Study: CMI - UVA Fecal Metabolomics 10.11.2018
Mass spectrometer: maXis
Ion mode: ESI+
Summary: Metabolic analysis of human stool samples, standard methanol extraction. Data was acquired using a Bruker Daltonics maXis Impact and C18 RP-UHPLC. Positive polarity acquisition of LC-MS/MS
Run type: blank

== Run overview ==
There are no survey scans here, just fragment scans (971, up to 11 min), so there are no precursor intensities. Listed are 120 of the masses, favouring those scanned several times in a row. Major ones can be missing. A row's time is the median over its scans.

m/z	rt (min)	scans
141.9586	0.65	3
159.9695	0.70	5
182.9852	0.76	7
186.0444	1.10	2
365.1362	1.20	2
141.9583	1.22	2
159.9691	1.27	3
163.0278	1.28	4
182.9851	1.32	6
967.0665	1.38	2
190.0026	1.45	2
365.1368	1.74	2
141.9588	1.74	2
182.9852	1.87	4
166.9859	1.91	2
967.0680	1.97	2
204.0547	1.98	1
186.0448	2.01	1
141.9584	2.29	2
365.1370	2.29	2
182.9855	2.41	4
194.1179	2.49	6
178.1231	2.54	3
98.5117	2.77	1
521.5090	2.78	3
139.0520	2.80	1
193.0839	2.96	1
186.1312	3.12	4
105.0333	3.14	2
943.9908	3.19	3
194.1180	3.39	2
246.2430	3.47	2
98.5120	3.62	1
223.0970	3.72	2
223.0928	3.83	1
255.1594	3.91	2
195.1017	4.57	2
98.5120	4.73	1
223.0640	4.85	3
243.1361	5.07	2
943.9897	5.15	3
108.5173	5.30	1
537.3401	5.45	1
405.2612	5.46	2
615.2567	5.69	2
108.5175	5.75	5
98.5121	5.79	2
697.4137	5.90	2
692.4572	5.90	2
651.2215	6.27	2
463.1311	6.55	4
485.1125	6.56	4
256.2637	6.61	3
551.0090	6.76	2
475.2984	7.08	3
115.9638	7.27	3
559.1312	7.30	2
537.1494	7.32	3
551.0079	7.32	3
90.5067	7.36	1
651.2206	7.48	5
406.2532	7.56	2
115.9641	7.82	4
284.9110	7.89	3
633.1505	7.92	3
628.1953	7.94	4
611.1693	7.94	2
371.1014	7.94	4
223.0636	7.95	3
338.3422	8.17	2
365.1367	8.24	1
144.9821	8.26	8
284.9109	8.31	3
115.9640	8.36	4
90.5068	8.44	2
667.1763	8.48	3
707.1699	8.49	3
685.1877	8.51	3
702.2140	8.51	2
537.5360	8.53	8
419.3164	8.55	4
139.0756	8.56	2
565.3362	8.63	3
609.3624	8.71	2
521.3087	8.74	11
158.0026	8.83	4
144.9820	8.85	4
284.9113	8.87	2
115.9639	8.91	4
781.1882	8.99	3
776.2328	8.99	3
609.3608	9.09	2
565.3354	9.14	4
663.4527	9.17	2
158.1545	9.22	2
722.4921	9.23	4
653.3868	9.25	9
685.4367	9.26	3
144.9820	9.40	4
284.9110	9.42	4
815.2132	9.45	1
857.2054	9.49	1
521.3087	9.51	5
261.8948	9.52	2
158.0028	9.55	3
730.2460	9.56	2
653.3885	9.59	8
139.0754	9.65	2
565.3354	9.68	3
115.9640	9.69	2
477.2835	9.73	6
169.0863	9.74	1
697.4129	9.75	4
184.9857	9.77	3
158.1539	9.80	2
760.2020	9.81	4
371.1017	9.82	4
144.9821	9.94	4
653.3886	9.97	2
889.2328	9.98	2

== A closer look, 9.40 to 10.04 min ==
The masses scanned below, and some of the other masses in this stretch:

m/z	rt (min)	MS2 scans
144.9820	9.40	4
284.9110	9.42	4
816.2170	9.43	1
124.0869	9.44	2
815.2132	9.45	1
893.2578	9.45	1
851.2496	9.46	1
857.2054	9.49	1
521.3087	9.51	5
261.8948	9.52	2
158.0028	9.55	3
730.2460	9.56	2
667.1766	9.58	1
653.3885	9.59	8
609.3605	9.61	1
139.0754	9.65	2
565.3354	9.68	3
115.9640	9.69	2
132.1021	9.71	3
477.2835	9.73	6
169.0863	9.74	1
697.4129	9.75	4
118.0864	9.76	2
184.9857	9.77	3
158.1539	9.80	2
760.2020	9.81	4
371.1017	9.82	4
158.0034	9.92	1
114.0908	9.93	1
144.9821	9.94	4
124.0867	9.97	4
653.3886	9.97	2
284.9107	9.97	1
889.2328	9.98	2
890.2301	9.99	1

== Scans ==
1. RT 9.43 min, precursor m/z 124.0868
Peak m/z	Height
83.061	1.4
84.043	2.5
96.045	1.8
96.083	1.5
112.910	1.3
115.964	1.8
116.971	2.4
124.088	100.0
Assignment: Ion formula probably C6H10N3+.

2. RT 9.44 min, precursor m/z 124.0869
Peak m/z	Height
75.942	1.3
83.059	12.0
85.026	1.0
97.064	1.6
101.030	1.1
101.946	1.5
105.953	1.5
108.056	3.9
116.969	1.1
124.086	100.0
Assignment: The ion is C6H10N3+.

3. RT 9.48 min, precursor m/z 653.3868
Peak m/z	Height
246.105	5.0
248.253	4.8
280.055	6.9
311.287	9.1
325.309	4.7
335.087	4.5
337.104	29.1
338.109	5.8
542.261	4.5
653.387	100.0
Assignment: Ion formula probably C35H57O11+. This scan alone may not settle the call.

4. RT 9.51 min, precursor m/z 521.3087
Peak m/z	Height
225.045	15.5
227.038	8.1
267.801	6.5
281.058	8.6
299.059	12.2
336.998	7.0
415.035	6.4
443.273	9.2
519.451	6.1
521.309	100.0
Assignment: Likely siloxane background ion. This scan alone may not settle the call. Estimated probability 0.93.

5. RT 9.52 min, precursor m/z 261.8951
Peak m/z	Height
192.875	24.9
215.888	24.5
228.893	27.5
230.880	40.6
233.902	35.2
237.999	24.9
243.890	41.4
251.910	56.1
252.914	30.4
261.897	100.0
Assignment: Ion formula probably C4H2BrNNaO6+. This scan alone may not settle the call. Some main peaks are unassigned, so the spectrum may be mixed.

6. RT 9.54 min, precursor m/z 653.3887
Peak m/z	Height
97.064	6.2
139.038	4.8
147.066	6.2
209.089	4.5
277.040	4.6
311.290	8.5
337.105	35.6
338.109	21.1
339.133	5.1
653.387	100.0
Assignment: No annotation.

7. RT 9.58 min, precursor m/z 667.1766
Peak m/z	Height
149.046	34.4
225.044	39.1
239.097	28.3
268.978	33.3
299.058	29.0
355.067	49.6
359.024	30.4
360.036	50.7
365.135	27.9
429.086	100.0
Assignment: No confident match or formula.

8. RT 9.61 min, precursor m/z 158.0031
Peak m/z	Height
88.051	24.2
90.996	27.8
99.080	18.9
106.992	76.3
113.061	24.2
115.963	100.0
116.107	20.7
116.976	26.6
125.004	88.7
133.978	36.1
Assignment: Reads as calcium adduct ion (CaC6H7ONa+). Estimated probability 0.69.

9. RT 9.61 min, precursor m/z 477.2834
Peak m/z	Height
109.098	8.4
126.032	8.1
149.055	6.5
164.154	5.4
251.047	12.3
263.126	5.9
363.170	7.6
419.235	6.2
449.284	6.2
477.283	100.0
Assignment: Ion formula probably C25H42NaO7+.

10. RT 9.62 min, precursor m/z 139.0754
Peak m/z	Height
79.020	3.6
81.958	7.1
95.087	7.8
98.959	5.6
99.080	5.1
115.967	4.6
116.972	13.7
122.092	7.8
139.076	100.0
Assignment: Ion formula probably C8H11O2+. This scan alone may not settle the call.

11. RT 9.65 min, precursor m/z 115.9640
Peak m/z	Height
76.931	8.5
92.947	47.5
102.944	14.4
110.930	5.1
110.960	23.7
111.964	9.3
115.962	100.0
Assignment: Likely inorganic or metal-containing ion. Estimated probability 0.80.

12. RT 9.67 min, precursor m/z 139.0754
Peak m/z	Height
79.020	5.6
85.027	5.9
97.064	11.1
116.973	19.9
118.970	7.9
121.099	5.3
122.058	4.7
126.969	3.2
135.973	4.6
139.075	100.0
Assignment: Likely formula C8H10O2 ([M+H]+, ion C8H11O2+).

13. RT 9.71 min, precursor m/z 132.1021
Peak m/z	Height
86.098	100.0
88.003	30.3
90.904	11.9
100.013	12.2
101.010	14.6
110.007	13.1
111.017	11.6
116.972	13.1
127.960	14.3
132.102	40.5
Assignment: The ion is C6H14NO2+. Some main peaks are unassigned, so the spectrum may be mixed.

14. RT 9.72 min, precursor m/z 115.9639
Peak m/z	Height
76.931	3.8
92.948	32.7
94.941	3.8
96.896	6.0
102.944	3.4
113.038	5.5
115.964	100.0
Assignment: Likely inorganic or metal-containing ion. Estimated probability 0.80.

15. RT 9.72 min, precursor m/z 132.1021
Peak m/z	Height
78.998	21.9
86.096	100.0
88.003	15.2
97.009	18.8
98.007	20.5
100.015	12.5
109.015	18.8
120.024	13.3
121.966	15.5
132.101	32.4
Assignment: Likely formula C6H13NO2 ([M+H]+, ion C6H14NO2+). Some main peaks are unassigned, so the spectrum may be mixed.

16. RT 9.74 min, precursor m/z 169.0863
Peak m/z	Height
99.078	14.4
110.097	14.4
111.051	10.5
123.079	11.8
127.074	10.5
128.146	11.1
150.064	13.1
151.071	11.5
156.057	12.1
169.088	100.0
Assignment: Ion formula probably C9H13O3+.

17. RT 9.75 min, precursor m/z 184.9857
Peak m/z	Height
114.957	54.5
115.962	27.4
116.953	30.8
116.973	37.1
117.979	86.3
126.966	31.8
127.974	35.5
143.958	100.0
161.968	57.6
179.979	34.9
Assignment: Likely inorganic or metal-containing ion. Estimated probability 0.80.

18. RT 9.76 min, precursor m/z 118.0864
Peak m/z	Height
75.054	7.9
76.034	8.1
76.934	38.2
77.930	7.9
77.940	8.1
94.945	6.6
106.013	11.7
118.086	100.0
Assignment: The ion is C5H12NO2+.

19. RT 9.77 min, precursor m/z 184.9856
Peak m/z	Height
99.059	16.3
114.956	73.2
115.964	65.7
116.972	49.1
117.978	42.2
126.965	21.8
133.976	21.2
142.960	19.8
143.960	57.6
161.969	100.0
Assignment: Likely inorganic or metal-containing ion. Estimated probability 0.80.

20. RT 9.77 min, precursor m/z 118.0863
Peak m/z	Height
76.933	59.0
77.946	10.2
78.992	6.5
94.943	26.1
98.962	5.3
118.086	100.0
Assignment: Ion formula probably C5H12NO2+.

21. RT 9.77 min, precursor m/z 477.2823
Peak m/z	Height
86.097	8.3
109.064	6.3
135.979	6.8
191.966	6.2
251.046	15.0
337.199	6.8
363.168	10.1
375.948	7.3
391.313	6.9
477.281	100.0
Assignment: Fragments with one fitting formula: 86.097 C5H12N+. Possible markers: 86.097 (leucine or isoleucine immonium).

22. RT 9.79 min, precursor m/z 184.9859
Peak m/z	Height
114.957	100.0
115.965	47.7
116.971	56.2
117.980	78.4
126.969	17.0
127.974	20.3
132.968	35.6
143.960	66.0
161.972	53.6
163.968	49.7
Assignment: Likely inorganic or metal-containing ion. Estimated probability 0.80.

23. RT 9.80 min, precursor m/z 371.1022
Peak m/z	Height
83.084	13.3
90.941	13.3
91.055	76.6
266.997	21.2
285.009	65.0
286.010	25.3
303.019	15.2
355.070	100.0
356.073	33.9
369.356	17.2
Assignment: Fragments with one fitting formula: 91.055 C7H7+. Possible markers: 91.055 (benzyl or tropylium).

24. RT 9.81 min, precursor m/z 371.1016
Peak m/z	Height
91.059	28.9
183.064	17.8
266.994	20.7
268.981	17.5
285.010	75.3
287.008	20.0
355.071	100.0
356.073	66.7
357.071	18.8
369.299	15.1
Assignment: Unknown.

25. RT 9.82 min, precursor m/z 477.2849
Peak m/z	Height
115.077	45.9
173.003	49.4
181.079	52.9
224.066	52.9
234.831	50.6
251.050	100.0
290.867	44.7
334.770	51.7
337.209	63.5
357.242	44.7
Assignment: Unknown.

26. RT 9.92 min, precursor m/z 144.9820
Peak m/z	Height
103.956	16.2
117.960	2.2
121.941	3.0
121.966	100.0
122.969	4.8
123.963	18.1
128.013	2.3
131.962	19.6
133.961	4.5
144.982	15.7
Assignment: Likely inorganic or metal-containing ion. Estimated probability 0.80.

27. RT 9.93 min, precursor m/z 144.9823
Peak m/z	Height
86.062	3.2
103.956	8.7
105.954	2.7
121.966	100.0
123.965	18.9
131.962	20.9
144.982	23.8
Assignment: Likely inorganic or metal-containing ion. Estimated probability 0.80.

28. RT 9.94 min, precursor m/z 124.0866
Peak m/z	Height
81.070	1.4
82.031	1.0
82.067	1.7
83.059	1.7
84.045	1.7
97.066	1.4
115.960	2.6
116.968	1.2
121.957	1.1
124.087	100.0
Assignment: Ion formula probably C6H10N3+.

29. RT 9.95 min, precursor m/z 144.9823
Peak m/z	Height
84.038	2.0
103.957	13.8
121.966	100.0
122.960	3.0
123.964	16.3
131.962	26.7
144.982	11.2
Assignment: Likely inorganic or metal-containing ion. Estimated probability 0.80.

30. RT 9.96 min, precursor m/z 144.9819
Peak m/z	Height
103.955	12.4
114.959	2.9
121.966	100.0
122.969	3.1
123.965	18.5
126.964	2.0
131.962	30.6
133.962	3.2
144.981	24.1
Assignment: Likely inorganic or metal-containing ion. Estimated probability 0.80.

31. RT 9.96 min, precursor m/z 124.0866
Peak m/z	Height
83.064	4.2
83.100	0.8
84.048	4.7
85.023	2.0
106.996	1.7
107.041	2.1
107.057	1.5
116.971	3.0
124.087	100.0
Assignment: The ion is C6H10N3+. This scan alone may not settle the call.

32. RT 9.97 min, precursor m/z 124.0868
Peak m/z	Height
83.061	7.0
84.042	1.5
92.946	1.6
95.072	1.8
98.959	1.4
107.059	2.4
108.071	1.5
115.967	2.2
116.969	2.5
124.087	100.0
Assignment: The ion is C6H10N3+. This scan alone may not settle the call.

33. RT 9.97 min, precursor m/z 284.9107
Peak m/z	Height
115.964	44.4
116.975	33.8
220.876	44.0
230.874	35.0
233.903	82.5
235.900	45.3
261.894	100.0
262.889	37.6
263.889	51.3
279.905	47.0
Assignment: Likely inorganic or metal-containing ion. This scan alone may not settle the call. Estimated probability 0.73.

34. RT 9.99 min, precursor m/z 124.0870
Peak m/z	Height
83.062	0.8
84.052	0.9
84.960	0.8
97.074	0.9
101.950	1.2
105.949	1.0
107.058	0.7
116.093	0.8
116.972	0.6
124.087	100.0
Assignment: The ion is C6H10N3+.

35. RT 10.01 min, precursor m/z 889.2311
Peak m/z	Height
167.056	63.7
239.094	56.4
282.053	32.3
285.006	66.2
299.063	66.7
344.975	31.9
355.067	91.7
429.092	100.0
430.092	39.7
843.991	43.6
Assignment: Likely siloxane background ion. This scan alone may not settle the call. Estimated probability 0.93.

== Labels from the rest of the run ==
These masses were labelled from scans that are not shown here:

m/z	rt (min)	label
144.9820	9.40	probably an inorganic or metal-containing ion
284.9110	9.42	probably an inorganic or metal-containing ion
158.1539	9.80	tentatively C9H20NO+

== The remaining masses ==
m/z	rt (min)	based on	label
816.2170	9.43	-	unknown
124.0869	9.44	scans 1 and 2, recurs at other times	tentatively C6H10N3+ (perhaps background, or a peak's tail)
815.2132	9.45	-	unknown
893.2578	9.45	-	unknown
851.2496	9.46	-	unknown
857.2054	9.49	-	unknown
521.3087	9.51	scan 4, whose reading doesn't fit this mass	probably an ethoxylated polymer, one of a series with steps of C2H4O
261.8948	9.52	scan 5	tentatively C4H2BrNNaO6+ (the spectrum may be mixed)
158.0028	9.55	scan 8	probably a calcium adduct ion
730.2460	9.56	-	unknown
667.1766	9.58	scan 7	unknown
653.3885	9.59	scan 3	tentatively C35H57O11+, in a PEG-type series, so probably a contaminant
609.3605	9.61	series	probably an ethoxylated polymer, one of a series with steps of C2H4O
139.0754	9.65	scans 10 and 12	probably C8H10O2 [M+H]+
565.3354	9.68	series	probably an ethoxylated polymer, one of a series with steps of C2H4O
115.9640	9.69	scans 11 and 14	probably an inorganic or metal-containing ion
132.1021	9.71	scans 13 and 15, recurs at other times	probably C6H13NO2 [M+H]+ (the spectrum may be mixed) (perhaps background, or a peak's tail)
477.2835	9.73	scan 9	tentatively C25H42NaO7+, in a PEG-type series, so probably a contaminant
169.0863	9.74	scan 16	tentatively C9H13O3+
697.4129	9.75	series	probably an ethoxylated polymer, one of a series with steps of C2H4O
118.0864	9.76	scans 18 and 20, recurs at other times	probably C5H12NO2+ (perhaps background, or a peak's tail)
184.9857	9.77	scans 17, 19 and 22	probably an inorganic or metal-containing ion
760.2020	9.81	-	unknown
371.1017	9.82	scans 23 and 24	unknown
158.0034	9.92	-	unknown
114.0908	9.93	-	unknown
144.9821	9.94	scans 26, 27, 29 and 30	probably an inorganic or metal-containing ion
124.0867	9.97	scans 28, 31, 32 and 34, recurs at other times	tentatively C6H10N3+ (perhaps background, or a peak's tail)
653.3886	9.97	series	probably an ethoxylated polymer, one of a series with steps of C2H4O
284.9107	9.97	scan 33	probably an inorganic or metal-containing ion
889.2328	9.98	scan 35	probably a siloxane background ion
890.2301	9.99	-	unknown